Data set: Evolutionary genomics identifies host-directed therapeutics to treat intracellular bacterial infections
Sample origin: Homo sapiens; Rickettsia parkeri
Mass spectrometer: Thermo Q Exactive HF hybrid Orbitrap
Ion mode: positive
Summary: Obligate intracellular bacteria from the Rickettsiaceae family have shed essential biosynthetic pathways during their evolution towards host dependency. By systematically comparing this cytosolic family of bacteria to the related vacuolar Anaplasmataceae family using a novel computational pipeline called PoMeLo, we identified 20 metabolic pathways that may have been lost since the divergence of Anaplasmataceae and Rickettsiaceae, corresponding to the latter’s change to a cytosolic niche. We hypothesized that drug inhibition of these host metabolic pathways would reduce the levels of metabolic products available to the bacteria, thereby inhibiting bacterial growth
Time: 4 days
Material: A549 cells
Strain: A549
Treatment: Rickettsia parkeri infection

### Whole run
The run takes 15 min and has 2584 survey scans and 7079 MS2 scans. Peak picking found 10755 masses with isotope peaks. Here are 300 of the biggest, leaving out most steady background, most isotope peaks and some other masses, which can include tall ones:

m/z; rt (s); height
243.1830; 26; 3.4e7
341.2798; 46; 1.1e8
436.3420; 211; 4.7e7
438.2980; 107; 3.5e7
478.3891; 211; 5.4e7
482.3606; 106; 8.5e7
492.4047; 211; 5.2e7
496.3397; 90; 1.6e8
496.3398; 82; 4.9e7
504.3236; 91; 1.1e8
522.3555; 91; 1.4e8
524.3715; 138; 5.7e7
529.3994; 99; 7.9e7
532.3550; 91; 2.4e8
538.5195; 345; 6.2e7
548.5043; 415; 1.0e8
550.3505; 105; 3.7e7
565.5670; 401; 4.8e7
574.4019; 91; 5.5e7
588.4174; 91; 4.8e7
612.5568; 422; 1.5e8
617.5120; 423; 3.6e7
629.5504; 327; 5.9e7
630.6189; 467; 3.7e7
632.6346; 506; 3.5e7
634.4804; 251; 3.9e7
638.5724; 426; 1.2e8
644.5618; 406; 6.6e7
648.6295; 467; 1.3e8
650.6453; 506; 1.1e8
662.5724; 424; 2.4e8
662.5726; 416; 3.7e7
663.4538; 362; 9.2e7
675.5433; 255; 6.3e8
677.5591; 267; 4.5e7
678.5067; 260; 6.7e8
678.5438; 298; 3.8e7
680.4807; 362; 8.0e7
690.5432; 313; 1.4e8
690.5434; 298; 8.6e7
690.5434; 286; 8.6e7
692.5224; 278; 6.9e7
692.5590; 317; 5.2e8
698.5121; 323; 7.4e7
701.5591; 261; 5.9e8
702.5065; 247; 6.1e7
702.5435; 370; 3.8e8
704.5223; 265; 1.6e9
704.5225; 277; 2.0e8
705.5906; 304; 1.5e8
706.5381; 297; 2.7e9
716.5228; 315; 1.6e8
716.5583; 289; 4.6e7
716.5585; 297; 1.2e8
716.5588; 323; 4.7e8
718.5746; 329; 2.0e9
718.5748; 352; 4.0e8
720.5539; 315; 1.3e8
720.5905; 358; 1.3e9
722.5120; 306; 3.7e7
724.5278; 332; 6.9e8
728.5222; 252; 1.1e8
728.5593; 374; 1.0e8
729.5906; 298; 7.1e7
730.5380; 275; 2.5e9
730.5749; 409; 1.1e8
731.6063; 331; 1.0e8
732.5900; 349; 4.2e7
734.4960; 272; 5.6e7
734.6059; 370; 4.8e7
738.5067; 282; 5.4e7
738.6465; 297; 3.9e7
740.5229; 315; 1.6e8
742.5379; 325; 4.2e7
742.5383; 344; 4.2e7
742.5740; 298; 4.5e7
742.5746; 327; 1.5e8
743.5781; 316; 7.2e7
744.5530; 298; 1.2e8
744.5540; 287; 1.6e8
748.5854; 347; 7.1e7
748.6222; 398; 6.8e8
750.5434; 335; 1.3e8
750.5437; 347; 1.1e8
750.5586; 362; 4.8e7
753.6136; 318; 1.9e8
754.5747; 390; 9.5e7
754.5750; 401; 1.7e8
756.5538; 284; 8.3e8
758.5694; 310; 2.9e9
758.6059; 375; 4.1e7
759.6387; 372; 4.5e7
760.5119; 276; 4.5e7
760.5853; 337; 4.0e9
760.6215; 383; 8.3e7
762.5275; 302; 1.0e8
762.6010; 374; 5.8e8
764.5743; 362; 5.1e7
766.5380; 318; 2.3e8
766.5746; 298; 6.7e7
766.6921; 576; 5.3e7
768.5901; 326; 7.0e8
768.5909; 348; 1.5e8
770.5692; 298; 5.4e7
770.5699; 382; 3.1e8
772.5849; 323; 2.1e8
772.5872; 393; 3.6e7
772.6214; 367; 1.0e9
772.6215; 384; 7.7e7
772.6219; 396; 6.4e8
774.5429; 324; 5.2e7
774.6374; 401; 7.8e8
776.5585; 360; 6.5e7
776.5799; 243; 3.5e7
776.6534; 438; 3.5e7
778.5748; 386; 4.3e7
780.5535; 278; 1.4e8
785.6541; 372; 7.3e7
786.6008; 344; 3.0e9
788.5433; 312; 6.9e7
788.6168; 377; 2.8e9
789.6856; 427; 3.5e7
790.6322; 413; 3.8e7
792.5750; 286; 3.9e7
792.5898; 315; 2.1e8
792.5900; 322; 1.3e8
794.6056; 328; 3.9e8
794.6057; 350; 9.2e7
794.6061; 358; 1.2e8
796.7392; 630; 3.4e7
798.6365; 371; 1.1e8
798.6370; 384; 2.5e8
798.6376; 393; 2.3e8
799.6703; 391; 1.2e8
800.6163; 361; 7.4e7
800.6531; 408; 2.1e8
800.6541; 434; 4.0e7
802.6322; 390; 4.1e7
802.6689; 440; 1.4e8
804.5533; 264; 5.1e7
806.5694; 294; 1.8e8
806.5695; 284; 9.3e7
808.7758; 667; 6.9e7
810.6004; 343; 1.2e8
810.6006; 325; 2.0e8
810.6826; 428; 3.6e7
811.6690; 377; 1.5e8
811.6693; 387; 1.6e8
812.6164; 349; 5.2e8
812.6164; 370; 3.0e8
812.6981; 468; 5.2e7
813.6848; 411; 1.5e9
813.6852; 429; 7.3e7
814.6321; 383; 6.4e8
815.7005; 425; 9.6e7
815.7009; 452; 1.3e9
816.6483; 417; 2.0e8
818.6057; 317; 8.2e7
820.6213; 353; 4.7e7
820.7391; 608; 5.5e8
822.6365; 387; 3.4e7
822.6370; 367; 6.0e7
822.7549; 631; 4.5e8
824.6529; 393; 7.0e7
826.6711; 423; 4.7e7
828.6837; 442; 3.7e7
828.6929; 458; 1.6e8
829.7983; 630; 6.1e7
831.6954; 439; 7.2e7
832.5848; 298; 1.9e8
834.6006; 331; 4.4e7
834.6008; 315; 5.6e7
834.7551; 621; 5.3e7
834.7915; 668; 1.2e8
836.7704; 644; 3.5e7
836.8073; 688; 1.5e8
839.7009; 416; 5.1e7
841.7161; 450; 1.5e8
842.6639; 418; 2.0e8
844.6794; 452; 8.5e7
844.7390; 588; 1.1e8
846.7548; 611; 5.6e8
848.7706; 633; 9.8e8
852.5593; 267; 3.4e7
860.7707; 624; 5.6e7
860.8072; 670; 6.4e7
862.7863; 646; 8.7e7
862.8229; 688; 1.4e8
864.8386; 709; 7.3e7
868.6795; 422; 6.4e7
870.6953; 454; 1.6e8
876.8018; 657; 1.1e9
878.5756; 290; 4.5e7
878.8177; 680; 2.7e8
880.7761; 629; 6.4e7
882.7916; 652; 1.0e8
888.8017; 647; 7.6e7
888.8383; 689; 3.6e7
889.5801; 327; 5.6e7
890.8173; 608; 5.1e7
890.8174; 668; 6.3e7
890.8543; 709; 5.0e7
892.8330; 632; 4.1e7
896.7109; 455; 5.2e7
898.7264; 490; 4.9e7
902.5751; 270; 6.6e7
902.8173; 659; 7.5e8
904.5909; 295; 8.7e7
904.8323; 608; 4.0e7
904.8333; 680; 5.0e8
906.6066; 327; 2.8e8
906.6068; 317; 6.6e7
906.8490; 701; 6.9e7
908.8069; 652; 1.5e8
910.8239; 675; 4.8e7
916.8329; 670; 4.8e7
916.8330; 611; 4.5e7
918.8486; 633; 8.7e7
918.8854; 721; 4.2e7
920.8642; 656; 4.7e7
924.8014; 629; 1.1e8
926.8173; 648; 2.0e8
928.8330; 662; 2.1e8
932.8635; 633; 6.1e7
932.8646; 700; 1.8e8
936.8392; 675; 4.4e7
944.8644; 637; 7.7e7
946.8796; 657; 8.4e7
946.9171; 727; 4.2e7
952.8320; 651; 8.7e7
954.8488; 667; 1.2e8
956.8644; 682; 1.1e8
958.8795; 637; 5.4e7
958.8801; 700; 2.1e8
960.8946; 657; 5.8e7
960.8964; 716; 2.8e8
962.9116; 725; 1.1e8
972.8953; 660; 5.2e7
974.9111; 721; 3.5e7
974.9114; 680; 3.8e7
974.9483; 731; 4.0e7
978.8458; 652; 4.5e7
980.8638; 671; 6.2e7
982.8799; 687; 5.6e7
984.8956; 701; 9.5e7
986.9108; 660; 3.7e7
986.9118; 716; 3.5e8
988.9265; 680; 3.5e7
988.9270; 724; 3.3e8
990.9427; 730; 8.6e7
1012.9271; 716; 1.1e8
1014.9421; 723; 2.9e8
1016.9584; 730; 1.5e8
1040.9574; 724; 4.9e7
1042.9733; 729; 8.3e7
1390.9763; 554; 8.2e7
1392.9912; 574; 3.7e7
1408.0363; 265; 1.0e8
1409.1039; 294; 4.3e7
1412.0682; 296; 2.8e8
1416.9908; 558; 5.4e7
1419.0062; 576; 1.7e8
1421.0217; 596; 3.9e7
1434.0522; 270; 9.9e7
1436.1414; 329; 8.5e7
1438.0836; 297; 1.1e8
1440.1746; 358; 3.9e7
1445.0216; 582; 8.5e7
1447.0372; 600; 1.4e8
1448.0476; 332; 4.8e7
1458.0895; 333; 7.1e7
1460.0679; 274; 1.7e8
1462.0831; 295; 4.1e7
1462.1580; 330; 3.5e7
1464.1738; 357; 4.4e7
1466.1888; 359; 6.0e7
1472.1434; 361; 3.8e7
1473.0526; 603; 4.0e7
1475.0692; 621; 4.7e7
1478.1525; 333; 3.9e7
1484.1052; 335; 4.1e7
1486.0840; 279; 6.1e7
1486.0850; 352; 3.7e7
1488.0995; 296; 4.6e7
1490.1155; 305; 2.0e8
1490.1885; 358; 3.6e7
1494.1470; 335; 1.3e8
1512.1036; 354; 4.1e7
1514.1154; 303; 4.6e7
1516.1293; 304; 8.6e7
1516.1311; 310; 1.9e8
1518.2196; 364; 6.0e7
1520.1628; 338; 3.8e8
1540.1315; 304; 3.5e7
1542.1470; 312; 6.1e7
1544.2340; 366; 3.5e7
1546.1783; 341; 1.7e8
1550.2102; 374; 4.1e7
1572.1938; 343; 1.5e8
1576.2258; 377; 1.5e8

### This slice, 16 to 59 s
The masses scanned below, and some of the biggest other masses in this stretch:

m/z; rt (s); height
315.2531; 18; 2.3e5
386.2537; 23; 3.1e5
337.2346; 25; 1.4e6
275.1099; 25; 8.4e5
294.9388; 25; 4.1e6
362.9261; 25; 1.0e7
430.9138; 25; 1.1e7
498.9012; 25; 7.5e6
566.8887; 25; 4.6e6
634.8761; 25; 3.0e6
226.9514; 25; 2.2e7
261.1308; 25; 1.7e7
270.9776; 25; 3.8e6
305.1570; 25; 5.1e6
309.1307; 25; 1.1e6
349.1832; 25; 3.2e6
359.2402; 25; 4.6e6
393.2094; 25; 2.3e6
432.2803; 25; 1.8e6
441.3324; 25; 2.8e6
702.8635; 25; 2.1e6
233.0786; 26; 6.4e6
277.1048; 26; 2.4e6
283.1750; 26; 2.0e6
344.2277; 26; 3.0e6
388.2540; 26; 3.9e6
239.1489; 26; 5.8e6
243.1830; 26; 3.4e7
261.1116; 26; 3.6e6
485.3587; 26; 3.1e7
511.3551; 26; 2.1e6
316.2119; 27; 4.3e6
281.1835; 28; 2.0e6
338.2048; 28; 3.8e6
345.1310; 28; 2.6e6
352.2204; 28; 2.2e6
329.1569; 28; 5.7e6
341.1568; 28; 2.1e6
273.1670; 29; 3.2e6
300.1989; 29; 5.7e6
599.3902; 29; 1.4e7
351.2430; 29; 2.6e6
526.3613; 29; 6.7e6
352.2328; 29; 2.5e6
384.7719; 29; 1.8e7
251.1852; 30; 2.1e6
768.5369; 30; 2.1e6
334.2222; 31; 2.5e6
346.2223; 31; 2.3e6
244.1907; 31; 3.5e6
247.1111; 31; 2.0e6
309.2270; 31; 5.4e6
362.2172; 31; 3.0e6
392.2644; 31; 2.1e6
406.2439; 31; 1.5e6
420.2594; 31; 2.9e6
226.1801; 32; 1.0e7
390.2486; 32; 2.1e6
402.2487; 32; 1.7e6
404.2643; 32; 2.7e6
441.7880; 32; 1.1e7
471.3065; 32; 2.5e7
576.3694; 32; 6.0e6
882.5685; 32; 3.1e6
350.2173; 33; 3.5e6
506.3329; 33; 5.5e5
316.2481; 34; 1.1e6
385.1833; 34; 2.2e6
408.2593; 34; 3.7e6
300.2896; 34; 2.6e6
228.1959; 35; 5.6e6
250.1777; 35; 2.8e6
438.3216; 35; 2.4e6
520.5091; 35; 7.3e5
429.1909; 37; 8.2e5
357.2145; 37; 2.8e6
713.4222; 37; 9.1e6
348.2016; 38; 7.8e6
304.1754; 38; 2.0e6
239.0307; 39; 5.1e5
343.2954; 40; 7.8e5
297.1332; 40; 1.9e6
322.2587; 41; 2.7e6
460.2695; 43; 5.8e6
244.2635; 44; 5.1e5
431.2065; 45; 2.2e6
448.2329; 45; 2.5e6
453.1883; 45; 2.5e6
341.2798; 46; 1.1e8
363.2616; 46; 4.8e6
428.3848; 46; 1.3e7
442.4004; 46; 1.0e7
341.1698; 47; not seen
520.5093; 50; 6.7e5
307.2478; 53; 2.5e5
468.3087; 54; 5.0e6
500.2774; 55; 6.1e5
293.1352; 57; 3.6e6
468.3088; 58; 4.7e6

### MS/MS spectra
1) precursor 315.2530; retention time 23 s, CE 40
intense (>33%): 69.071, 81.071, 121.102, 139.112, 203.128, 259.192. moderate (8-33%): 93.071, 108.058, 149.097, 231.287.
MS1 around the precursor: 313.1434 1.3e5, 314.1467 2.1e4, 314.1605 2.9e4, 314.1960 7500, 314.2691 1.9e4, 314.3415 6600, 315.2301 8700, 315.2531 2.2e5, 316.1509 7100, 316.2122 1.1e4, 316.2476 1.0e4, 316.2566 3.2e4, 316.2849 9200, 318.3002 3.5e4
Likely Dibutyl sebacate, CCCCOC(=O)CCCCCCCCC(=O)OCCCC (C18H34O4, [M+H]+). Class: Fatty Acyls.
Structure candidates for C18H34O4 [M+H]+, most likely first: Dibutyl sebacate, CCCCOC(=O)CCCCCCCCC(=O)OCCCC (86%); something else (14%)
Peak formulas, by exact mass: m/z 69.071 C5H9+; m/z 81.071 C6H9+; m/z 93.071 C7H9+; m/z 108.058 C7H8O+•; m/z 121.102 C9H13+; m/z 139.112 C9H15O+; m/z 149.097 C10H13O+; m/z 259.192 C14H27O4+ (piece *OC(=O)CCCCCCCCC(=O)OCCCC)

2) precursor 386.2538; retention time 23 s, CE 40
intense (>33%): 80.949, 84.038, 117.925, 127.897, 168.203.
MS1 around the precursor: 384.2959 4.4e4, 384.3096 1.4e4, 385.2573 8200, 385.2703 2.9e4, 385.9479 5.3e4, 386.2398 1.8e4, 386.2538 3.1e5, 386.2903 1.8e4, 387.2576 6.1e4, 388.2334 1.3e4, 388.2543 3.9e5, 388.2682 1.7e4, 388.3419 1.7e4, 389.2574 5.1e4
Tentative composition C20H36NO6+. Another ion of the same compound would help confirm this. Some main peaks are unassigned, so the spectrum may be mixed.

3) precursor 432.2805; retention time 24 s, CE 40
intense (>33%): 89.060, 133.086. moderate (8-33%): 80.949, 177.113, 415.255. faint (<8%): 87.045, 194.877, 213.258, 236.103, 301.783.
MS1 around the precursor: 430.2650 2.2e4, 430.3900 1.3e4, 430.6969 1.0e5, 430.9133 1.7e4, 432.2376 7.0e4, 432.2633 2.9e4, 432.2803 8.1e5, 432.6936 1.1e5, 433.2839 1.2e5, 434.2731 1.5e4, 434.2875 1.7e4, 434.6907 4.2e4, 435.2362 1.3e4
Likely Nonaethylene glycol, OCCOCCOCCOCCOCCOCCOCCOCCOCCO (C18H38O10, [M+NH4]+). Class: Organooxygen compounds.
Structure candidates for C18H38O10 [M+NH4]+, most likely first: Nonaethylene glycol, OCCOCCOCCOCCOCCOCCOCCOCCOCCO (86%); something else (14%)
Peak formulas, by exact mass: m/z 87.045 C4H7O2+; m/z 89.060 C4H9O2+ (piece *CCOCCO); m/z 133.086 C6H13O3+ (piece *CCOCCOCCO); m/z 177.113 C8H17O4+ (piece *CCOCCOCCOCCO); m/z 415.255 C18H39O10+

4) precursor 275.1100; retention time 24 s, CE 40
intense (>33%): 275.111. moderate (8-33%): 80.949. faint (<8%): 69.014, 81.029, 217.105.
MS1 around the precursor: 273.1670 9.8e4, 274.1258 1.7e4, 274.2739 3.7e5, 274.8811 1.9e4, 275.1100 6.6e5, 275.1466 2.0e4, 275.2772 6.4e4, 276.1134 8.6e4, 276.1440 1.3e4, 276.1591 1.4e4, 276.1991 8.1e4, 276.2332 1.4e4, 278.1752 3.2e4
Tentative composition C10H20NaO7+. A better scan would help confirm this.

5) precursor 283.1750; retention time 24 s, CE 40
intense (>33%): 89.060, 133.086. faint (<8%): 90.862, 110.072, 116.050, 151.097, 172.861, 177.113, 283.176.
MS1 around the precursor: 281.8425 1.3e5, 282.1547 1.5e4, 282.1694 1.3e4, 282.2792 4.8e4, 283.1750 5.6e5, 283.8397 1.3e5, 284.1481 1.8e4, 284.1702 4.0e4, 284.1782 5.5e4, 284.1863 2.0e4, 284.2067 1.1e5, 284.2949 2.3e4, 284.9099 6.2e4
Likely Hexaethylene glycol, OCCOCCOCCOCCOCCOCCO (C12H26O7, [M+H]+). Class: Organooxygen compounds.
Structure candidates for C12H26O7 [M+H]+, most likely first: Hexaethylene glycol, OCCOCCOCCOCCOCCOCCO (82%); something else (18%)
Peak formulas, by exact mass: m/z 89.060 C4H9O2+ (piece *CCOCCO); m/z 133.086 C6H13O3+ (piece *CCOCCOCCO); m/z 151.097 C6H15O4+ (piece *OCCOCCOCCO); m/z 177.113 C8H17O4+ (piece *CCOCCOCCOCCO); m/z 283.176 C12H27O7+ (precursor)

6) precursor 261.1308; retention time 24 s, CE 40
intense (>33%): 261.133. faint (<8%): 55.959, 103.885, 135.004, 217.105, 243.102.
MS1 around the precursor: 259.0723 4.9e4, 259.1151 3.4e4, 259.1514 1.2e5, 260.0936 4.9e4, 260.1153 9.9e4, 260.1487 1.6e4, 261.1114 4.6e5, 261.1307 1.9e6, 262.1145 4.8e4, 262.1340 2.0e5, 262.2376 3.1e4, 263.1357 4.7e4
Tentative composition C10H22NaO6+. A better scan would help confirm this.

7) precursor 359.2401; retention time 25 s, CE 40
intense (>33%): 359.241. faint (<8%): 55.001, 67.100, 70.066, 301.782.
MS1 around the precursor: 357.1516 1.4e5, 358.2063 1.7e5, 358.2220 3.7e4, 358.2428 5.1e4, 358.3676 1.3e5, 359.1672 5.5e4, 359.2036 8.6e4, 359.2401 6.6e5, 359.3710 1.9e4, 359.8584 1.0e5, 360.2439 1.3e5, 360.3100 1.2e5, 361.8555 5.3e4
Composition C15H31N6O4+; not identified further. A better scan would help confirm this.

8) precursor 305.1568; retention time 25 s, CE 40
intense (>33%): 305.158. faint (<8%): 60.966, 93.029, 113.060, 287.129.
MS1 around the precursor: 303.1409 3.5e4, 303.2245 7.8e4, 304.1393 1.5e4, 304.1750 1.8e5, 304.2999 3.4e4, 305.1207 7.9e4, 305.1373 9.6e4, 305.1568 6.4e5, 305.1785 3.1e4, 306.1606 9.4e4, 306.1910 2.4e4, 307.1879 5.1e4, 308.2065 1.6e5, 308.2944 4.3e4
Comes out with scan 5, and together they fit one molecule, C12H26O7, as [M+H]+ there and [M+Na]+ here. The ion is then C12H26NaO7+.

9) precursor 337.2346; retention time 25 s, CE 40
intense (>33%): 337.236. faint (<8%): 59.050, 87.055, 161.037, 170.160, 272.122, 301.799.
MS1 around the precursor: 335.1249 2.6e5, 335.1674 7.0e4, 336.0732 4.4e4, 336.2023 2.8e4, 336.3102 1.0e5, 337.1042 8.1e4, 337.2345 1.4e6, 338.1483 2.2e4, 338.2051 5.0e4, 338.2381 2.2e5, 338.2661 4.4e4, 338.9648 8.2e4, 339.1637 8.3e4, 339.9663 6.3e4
Composition C18H34NaO4+; not identified further. Another ion of the same compound would help confirm this.

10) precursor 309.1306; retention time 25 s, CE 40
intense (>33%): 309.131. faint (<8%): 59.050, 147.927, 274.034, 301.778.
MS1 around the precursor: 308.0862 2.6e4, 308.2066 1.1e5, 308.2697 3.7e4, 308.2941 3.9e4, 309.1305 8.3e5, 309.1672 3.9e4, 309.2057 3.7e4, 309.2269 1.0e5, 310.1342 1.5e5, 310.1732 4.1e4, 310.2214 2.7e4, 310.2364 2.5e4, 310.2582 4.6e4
Composition C12H17N6O4+; not identified further. Another ion of the same compound would help confirm this.

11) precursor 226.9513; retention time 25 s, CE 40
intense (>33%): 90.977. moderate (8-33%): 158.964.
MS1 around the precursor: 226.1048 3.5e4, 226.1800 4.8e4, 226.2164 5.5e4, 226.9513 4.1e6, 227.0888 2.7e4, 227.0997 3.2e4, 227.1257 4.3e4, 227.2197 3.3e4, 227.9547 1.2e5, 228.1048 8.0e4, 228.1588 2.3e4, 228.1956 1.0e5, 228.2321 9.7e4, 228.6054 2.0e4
Likely salt cluster ion.

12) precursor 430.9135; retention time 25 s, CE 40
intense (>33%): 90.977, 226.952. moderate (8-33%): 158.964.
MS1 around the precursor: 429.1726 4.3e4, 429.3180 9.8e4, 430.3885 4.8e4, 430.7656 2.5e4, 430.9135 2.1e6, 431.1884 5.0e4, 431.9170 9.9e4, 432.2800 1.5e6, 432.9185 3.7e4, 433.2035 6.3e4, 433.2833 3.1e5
Likely salt cluster ion.

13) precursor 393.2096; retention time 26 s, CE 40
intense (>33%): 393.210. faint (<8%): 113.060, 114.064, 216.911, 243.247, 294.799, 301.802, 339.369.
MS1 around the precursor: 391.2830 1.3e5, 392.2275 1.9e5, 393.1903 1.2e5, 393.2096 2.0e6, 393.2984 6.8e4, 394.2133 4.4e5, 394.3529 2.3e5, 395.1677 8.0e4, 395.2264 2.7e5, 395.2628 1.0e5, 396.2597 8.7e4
Composition C16H34NaO9+; not identified further. Another ion of the same compound would help confirm this.

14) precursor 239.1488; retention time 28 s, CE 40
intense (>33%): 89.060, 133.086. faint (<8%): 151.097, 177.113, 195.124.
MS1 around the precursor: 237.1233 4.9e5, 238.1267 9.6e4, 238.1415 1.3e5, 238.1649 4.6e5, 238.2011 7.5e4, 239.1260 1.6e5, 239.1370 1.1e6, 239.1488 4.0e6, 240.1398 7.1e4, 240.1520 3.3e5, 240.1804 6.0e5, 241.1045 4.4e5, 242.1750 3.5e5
Elutes with scan 6, and the two masses fit one molecule, C10H22O6, as [M+Na]+ there and [M+H]+ here. Likely pentaethylene glycol, OCCOCCOCCOCCOCCO (C10H22O6, [M+H]+). Class: Organooxygen compounds.
Structure candidates for C10H22O6 [M+H]+, most likely first: pentaethylene glycol, OCCOCCOCCOCCOCCO (90%); something else (10%)
Peak formulas, by exact mass: m/z 89.060 C4H9O2+ (piece *CCOCCO); m/z 133.086 C6H13O3+ (piece *CCOCCOCCO); m/z 177.113 C8H17O4+ (piece *CCOCCOCCOCCO)

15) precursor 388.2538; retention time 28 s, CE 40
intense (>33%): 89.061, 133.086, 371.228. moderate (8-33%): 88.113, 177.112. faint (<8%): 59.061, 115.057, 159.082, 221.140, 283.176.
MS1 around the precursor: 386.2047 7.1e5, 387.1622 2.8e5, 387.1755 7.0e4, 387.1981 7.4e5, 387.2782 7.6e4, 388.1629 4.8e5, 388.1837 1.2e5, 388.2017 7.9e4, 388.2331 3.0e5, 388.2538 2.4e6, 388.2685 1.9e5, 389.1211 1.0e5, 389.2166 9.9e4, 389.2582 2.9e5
Likely Octaethylene glycol, OCCOCCOCCOCCOCCOCCOCCOCCO (C16H34O9, [M+NH4]+). Class: Organooxygen compounds.
Structure candidates for C16H34O9 [M+NH4]+, most likely first: Octaethylene glycol, OCCOCCOCCOCCOCCOCCOCCOCCO (89%); something else (11%)
Peak formulas, by exact mass: m/z 89.061 C4H9O2+ (piece *CCOCCO); m/z 133.086 C6H13O3+ (piece *CCOCCOCCO); m/z 177.112 C8H17O4+ (piece *CCOCCOCCOCCO); m/z 283.176 C12H27O7+ (piece *OCCOCCOCCOCCOCCOCCO)

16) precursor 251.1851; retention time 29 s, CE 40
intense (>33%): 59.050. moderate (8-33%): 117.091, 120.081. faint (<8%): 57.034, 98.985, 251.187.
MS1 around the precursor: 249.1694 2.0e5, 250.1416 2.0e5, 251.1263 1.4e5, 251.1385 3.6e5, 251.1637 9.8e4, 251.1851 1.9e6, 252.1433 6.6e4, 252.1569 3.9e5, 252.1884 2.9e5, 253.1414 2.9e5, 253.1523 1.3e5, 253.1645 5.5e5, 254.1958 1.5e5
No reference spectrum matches. No confident formula. Fragments with one fitting formula: 117.091 C6H13O2+.

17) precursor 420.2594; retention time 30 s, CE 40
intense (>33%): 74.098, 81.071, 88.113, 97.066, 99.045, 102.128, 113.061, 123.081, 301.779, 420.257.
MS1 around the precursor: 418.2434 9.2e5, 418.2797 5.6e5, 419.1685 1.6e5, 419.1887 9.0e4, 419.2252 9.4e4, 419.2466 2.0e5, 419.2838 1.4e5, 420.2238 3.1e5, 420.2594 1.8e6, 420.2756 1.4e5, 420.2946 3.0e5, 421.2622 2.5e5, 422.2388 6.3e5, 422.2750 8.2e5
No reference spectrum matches. Ranked ion formulas (unconfirmed): C20H38NO8+, score 0.76. Assuming C20H38NO8+: assigned ions: 123.081 C8H11O+, 113.061 C6H9O2+, 99.045 C5H7O2+, 97.066 C6H9O+, 81.071 C6H9+.

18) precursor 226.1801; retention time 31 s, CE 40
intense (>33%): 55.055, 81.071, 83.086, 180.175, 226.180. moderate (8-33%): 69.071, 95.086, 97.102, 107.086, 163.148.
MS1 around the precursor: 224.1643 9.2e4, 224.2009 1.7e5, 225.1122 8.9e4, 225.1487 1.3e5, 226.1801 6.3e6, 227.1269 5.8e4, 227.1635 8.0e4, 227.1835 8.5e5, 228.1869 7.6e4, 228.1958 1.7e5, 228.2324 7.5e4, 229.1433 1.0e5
Composition C13H24NO2+; not identified further.
Peak formulas, by exact mass: m/z 55.055 C4H7+; m/z 69.071 C5H9+; m/z 81.071 C6H9+; m/z 83.086 C6H11+; m/z 95.086 C7H11+; m/z 97.102 C7H13+; m/z 107.086 C8H11+; m/z 163.148 C12H19+; m/z 180.175 C12H22N+; m/z 226.180 C13H24NO2+ (precursor)

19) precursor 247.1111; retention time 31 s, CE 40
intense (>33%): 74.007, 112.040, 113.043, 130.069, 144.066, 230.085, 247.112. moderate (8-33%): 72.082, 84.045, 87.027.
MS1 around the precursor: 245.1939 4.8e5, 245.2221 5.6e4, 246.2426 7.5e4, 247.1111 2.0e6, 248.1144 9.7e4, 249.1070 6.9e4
C10H19N2O3S+; most likely C10H18N2O3S as [M+H]+. No structure assigned.
Peak formulas, by exact mass: m/z 72.082 C4H10N+; m/z 74.007 C2H4NS+; m/z 84.045 C4H6NO+; m/z 87.027 C4H7S+; m/z 112.040 C5H6NO2+; m/z 113.043 C6H9S+; m/z 130.069 C6H12NS+; m/z 144.066 C6H10NO3+; m/z 230.085 C10H16NO3S+; m/z 247.112 C10H19N2O3S+ (precursor)

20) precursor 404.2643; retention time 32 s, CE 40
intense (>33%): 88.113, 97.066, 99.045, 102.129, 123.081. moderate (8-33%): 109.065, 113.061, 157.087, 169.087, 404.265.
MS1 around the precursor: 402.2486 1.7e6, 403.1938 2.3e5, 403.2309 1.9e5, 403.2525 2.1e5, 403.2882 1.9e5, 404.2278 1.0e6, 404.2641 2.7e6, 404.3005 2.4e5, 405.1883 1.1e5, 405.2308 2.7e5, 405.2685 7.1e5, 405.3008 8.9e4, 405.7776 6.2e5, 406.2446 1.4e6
Composition C20H38NO7+; not identified further.
Peak formulas, by exact mass: m/z 97.066 C6H9O+; m/z 99.045 C5H7O2+; m/z 109.065 C7H9O+; m/z 113.061 C6H9O2+; m/z 123.081 C8H11O+; m/z 157.087 C8H13O3+; m/z 169.087 C9H13O3+; m/z 404.265 C20H38NO7+ (precursor)

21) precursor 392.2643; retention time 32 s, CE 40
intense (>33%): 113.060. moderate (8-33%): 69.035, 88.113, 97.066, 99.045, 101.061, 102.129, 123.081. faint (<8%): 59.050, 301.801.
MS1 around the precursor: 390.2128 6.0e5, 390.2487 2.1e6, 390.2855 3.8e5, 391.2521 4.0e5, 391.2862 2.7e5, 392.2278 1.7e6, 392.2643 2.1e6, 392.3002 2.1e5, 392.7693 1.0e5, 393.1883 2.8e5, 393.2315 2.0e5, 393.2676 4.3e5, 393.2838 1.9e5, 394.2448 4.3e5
Composition C19H38NO7+; not identified further.
Structure candidates for C19H34O7 [M+NH4]+, most likely first: C=C(C)C(=O)OCCOCCOCCOCCOC(=O)CCCCCC (7%); C#CCOCCOCCOCCOCCOCCCC(=O)OC(C)(C)C (4%); something else (89%)
Peak formulas, by exact mass: m/z 59.050 C3H7O+; m/z 69.035 C4H5O+; m/z 97.066 C6H9O+; m/z 99.045 C5H7O2+; m/z 101.061 C5H9O2+; m/z 113.060 C6H9O2+; m/z 123.081 C8H11O+

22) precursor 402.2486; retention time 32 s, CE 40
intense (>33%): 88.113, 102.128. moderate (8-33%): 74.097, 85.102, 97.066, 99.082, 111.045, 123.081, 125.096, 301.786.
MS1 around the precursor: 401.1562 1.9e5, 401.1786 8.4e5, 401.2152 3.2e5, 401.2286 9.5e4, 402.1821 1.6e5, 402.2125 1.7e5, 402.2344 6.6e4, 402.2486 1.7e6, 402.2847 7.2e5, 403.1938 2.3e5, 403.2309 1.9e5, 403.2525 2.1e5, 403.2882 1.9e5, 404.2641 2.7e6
Formula only (level 4): ion C20H36NO7+; adduct uncertain.
Peak formulas, by exact mass: m/z 85.102 C6H13+; m/z 97.066 C6H9O+; m/z 99.082 C6H11O+; m/z 111.045 C6H7O2+; m/z 123.081 C8H11O+; m/z 125.096 C8H13O+

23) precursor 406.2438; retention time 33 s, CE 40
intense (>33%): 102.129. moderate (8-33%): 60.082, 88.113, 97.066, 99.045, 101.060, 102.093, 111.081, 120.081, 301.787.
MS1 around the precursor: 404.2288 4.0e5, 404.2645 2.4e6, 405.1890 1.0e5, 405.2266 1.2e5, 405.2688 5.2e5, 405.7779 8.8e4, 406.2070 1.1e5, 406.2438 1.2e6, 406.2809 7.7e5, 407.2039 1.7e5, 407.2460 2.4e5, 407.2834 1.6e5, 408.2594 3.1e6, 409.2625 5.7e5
Tentative composition C19H36NO8+.
Peak formulas, by exact mass: m/z 97.066 C6H9O+; m/z 99.045 C5H7O2+; m/z 101.060 C5H9O2+; m/z 111.081 C7H11O+

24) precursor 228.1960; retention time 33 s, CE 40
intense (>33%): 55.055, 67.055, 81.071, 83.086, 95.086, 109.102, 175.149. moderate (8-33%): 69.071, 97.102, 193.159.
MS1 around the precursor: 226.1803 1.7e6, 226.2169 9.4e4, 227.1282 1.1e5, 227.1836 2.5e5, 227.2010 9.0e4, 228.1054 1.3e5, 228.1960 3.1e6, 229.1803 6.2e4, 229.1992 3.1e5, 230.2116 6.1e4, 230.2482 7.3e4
Composition C13H26NO2+; not identified further.
Peak formulas, by exact mass: m/z 55.055 C4H7+; m/z 67.055 C5H7+; m/z 69.071 C5H9+; m/z 81.071 C6H9+; m/z 83.086 C6H11+; m/z 95.086 C7H11+; m/z 97.102 C7H13+; m/z 109.102 C8H13+; m/z 175.149 C13H19+; m/z 193.159 C13H21O+

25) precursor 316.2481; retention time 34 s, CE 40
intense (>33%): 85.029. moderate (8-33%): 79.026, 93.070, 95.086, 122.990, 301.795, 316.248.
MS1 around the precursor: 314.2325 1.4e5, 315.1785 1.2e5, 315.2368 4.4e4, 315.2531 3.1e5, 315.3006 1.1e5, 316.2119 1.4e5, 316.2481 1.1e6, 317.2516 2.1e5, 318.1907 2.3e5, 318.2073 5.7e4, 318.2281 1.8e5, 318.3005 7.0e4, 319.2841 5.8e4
Composition C17H34NO4+; not identified further. Class: Fatty Acyls.
Peak formulas, by exact mass: m/z 85.029 C4H5O2+; m/z 93.070 C7H9+; m/z 95.086 C7H11+; m/z 316.248 C17H34NO4+ (precursor)

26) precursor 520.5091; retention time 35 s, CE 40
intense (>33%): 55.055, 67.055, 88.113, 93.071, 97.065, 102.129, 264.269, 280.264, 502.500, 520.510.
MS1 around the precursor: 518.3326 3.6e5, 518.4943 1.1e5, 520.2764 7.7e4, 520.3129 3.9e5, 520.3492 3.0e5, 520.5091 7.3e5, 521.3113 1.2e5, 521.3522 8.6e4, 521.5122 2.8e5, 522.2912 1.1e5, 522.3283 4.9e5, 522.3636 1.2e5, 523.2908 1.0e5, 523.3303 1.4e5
Composition C34H66NO2+; not identified further. The spectrum may be mixed.
Peak formulas, by exact mass: m/z 55.055 C4H7+; m/z 67.055 C5H7+; m/z 88.113 C5H14N+; m/z 93.071 C7H9+; m/z 97.065 C6H9O+; m/z 102.129 C6H16N+; m/z 520.510 C34H66NO2+ (precursor)

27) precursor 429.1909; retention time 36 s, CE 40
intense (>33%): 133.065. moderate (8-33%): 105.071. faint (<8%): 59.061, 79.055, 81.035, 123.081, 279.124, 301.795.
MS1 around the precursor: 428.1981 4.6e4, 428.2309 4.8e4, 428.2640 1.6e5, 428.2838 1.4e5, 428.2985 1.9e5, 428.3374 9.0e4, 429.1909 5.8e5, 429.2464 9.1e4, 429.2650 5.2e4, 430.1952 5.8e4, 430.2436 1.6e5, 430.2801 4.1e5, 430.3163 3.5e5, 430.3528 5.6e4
Tentative composition C24H29O7+.
Peak formulas, by exact mass: m/z 81.035 C5H5O+; m/z 105.071 C8H9+; m/z 123.081 C8H11O+; m/z 133.065 C9H9O+

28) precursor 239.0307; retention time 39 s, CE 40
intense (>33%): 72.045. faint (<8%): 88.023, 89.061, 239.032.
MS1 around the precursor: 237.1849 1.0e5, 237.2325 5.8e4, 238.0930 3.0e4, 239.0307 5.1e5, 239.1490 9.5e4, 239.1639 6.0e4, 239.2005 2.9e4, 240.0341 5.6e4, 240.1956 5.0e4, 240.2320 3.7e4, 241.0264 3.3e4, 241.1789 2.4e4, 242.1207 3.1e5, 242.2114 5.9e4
Formula C10H10N2OS2 ([M+H]+), rings plus double bonds: 7. No structure assigned.
Peak formulas, by exact mass: m/z 72.045 C3H6NO+; m/z 88.023 C3H6NS+; m/z 239.032 C10H11N2OS2+ (precursor)

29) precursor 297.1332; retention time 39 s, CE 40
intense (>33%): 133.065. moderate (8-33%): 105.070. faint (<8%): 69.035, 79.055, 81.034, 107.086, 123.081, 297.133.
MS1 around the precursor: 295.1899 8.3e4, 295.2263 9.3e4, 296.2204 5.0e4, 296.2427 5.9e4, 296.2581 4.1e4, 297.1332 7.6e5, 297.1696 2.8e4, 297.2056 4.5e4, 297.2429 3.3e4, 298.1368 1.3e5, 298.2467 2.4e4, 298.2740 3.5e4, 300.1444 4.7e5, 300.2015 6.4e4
Composition C15H21O6+; not identified further.
Peak formulas, by exact mass: m/z 105.070 C8H9+; m/z 133.065 C9H9O+; m/z 297.133 C15H21O6+ (precursor)

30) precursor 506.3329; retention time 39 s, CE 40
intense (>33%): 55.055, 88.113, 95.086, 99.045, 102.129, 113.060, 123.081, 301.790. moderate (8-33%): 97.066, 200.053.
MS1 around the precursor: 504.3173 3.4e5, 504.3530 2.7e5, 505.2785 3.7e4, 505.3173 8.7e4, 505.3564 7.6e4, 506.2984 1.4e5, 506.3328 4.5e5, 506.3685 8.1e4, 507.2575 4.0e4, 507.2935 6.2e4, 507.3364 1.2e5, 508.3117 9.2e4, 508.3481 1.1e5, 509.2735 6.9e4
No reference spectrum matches. No confident formula. Fragments with one fitting formula: 123.081 C8H11O+, 113.060 C6H9O2+, 102.129 C6H16N+, 99.045 C5H7O2+, 97.066 C6H9O+, 95.086 C7H11+, 88.113 C5H14N+.

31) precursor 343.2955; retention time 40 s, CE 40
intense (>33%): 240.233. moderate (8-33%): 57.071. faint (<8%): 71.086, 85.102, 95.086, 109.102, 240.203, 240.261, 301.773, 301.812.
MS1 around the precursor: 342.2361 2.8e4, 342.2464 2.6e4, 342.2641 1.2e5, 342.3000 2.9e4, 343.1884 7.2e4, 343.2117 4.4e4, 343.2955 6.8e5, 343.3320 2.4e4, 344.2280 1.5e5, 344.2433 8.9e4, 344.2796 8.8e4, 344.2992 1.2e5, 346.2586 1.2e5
C19H39N2O3, seen as [M]+. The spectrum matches Lauramidopropyl betaine, CCCCCCCCCCCC(=O)NCCC[N+](C)(C)CC(=O)O (MSI level 2). Chain isomers are possible. Class: Organic acids and derivatives > Carboxylic acids and derivatives.
Peak formulas, by exact mass: m/z 57.071 C4H9+; m/z 71.086 C5H11+; m/z 85.102 C6H13+; m/z 95.086 C7H11+; m/z 109.102 C8H13+

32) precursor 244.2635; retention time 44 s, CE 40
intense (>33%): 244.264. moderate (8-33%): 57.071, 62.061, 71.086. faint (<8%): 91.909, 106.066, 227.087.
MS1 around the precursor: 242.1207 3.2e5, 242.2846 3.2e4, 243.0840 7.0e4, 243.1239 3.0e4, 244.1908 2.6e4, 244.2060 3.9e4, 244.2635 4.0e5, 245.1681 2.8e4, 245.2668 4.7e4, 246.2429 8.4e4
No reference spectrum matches. No confident formula. Fragments with one fitting formula: 71.086 C5H11+.

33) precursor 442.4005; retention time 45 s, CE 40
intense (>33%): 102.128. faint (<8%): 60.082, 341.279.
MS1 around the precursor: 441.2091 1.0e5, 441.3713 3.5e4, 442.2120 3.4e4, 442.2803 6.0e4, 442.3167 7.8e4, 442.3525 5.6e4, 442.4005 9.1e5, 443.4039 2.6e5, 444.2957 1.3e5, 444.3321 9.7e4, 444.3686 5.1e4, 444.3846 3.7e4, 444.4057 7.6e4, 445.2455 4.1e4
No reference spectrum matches. Ranked ion formulas (unconfirmed): C25H52N3O3+, score 0.89. If right, neutral C25H51N3O3, [M+H]+. Assuming C25H52N3O3+: peaks explained: 102.128 C6H16N+, 60.082 C3H10N+.

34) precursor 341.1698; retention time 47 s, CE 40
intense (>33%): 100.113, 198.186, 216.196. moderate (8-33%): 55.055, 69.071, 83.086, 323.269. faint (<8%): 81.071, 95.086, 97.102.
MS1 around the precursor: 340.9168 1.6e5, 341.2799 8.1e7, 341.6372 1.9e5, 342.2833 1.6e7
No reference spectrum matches. No confident formula. Fragments with one fitting formula: 100.113 C6H14N+, 83.086 C6H11+, 69.071 C5H9+.

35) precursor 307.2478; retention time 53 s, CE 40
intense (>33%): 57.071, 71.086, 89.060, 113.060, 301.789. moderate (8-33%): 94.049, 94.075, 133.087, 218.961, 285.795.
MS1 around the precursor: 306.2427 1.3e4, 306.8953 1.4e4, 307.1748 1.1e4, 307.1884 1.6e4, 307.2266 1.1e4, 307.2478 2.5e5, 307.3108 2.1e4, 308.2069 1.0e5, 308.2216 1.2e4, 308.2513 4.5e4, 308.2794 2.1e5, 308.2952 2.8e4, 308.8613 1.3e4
C16H35O5+; most likely C16H34O5 as [M+H]+. No structure assigned. Class: Organooxygen compounds.
Structure candidates for C16H34O5 [M+H]+, most likely first: CCCCCCCCOCCOCCOCCOCCO (38%); something else (62%)
Peak formulas, by exact mass: m/z 57.071 C4H9+; m/z 71.086 C5H11+; m/z 89.060 C4H9O2+; m/z 113.060 C6H9O2+; m/z 133.087 C6H13O3+

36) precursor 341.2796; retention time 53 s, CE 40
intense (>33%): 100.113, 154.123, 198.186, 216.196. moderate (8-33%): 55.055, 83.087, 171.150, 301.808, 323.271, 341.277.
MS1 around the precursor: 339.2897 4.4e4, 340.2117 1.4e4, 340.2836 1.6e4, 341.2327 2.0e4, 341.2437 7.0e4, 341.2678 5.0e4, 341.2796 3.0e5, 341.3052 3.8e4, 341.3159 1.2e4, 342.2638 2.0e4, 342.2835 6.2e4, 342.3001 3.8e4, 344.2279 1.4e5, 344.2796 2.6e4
C19H37N2O3+; most likely C19H36N2O3 as [M+H]+. No structure assigned. Class: Fatty Acyls.
Peak formulas, by exact mass: m/z 55.055 C4H7+; m/z 83.087 C6H11+; m/z 100.113 C6H14N+; m/z 154.123 C9H16NO+; m/z 171.150 C9H19N2O+; m/z 198.186 C12H24NO+; m/z 323.271 C19H35N2O2+

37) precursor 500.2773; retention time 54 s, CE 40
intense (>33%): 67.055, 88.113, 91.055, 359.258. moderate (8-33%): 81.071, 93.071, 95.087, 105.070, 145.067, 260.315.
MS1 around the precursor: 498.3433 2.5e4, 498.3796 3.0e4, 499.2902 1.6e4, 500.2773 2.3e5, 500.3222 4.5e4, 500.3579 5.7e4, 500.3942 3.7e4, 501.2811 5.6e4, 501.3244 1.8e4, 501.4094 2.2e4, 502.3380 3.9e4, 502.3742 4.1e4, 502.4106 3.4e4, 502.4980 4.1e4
Tentative composition C25H43NO7P+. A better scan would help confirm this.
Peak formulas, by exact mass: m/z 67.055 C5H7+; m/z 81.071 C6H9+; m/z 88.113 C5H14N+; m/z 91.055 C7H7+; m/z 93.071 C7H9+; m/z 95.087 C7H11+; m/z 105.070 C8H9+

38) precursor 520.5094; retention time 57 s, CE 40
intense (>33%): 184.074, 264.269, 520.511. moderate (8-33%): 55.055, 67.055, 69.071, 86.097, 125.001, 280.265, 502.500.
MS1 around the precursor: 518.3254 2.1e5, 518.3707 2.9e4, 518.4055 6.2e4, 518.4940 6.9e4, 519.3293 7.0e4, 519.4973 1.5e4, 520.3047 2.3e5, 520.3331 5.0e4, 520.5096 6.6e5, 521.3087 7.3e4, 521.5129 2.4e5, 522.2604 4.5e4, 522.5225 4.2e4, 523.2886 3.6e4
ceramide; Cer 18:1;O2/16:0; C34H67NO3; [M+H-H2O]+.
Peak formulas, by exact mass: m/z 55.055 C4H7+; m/z 67.055 C5H7+; m/z 69.071 C5H9+; m/z 280.265 C18H34NO+; m/z 502.500 C34H64NO+; m/z 520.511 C34H66NO2+ (precursor)

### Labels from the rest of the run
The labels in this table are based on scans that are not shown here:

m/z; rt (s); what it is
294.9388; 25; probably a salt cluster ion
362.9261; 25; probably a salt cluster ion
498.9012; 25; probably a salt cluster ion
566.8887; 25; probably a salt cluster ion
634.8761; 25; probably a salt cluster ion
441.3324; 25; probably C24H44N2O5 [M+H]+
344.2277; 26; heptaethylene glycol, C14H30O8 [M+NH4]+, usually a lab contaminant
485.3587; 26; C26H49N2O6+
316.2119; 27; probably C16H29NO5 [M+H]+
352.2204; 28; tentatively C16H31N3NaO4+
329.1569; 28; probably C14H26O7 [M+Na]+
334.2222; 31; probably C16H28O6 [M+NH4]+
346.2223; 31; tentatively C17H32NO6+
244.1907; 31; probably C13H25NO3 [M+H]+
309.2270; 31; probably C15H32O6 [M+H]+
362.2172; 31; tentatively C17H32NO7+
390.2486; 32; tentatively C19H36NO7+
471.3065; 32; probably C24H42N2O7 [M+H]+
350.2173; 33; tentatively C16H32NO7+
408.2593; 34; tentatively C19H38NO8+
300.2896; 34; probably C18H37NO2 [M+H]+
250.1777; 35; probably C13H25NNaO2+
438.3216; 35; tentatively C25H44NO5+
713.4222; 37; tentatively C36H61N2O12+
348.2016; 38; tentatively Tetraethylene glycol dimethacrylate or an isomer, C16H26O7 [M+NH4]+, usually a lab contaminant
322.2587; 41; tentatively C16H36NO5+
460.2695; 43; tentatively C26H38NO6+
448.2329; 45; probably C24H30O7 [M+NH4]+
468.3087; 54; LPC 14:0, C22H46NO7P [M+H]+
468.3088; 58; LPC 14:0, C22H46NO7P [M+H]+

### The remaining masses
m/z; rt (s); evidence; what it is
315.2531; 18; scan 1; likely Dibutyl sebacate, C18H34O4 [M+H]+, usually a lab contaminant
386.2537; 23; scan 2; tentatively C20H36NO6+ (the spectrum may be mixed)
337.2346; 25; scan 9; probably C18H34NaO4+
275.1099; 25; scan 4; tentatively C10H20NaO7+
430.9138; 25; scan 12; probably a salt cluster ion
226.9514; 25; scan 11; probably a salt cluster ion
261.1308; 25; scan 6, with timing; probably [M+Na]+ of the molecule that gives 239.1489 (likely pentaethylene glycol), usually a lab contaminant
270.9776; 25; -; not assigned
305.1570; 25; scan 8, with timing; probably [M+Na]+ of the molecule that gives 283.1750 (likely Hexaethylene glycol), usually a lab contaminant
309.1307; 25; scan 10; probably C12H17N6O4+
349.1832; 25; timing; probably [M+Na]+ of the molecule that gives 344.2277 (heptaethylene glycol), usually a lab contaminant
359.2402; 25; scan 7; probably C15H31N6O4+
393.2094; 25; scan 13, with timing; probably [M+Na]+ of the molecule that gives 388.2540 (likely Octaethylene glycol), usually a lab contaminant
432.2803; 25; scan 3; likely Nonaethylene glycol, C18H38O10 [M+NH4]+, usually a lab contaminant
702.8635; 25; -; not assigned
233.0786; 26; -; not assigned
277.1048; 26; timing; probably [M+K]+ of the molecule that gives 239.1489 (likely pentaethylene glycol), usually a lab contaminant
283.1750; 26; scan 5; likely Hexaethylene glycol, C12H26O7 [M+H]+, usually a lab contaminant
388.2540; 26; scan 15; likely Octaethylene glycol, C16H34O9 [M+NH4]+, usually a lab contaminant
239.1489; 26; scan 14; likely pentaethylene glycol, C10H22O6 [M+H]+, usually a lab contaminant
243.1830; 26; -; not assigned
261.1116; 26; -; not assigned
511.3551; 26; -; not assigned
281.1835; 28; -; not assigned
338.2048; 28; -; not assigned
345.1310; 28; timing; probably [M+K]+ of the molecule that gives 329.1569 (C14H26O7)
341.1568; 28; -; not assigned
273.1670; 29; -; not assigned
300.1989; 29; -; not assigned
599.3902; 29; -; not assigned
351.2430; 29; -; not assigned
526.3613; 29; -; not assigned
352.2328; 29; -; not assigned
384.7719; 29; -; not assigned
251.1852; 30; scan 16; not assigned
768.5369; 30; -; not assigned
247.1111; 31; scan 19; probably C10H18N2O3S [M+H]+
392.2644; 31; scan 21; C19H38NO7+
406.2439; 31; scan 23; tentatively C19H36NO8+
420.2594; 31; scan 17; not assigned
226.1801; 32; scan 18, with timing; probably [M+H-H2O]+ of the molecule that gives 244.1907 (C13H25NO3)
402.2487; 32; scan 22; C20H36NO7+
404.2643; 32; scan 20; C20H38NO7+
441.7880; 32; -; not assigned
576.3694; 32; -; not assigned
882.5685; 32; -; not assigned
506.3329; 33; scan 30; not assigned
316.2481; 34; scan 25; C17H34NO4+
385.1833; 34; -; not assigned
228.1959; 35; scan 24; C13H26NO2+
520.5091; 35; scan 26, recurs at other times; C34H66NO2+ (the spectrum may be mixed) (perhaps background, or a peak's tail)
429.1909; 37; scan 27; tentatively C24H29O7+
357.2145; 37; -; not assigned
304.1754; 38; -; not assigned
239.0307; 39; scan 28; probably C10H10N2OS2 [M+H]+
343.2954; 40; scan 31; putatively Lauramidopropyl betaine or an isomer, C19H39N2O3 [M]+, usually a lab contaminant
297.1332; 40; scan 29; C15H21O6+
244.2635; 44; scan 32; not assigned
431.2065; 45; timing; probably [M+H]+ of the molecule that gives 448.2329 (C24H30O7)
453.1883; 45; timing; probably [M+Na]+ of the molecule that gives 448.2329 (C24H30O7)
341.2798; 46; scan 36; probably C19H36N2O3 [M+H]+
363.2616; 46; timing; probably [M+Na]+ of the molecule that gives 341.2798 (C19H36N2O3)
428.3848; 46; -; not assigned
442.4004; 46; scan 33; not assigned
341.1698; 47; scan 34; not assigned
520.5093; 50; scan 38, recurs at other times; Cer 18:1;O2/16:0, C34H67NO3 [M+H-H2O]+ (perhaps background, or a peak's tail)
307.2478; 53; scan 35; probably C16H34O5 [M+H]+
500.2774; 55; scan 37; tentatively C25H43NO7P+
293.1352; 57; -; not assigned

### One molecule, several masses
- At 26 s, 2 masses probably come from one molecule, likely Octaethylene glycol (C16H34O9), usually a lab contaminant: 388.2540 [M+NH4]+ and 393.2094 [M+Na]+.
- At 26 s, 2 masses probably come from one molecule, likely Hexaethylene glycol (C12H26O7), usually a lab contaminant: 283.1750 [M+H]+ and 305.1570 [M+Na]+.
- At 26 s, 2 masses probably come from one molecule, heptaethylene glycol (C14H30O8), usually a lab contaminant: 344.2277 [M+NH4]+ and 349.1832 [M+Na]+.
- At 26 s, 3 masses probably come from one molecule, likely pentaethylene glycol (C10H22O6), usually a lab contaminant: 239.1489 [M+H]+, 261.1308 [M+Na]+ and 277.1048 [M+K]+.
- At 28 s, 2 masses probably come from one molecule, C14H26O7: 329.1569 [M+Na]+ and 345.1310 [M+K]+.
- At 31 s, 2 masses probably come from one molecule, C13H25NO3: 244.1907 [M+H]+ and 226.1801 [M+H-H2O]+.
- At 45 s, 3 masses probably come from one molecule, C24H30O7: 448.2329 [M+NH4]+, 431.2065 [M+H]+ and 453.1883 [M+Na]+.
- At 46 s, 2 masses probably come from one molecule, C19H36N2O3: 341.2798 [M+H]+ and 363.2616 [M+Na]+.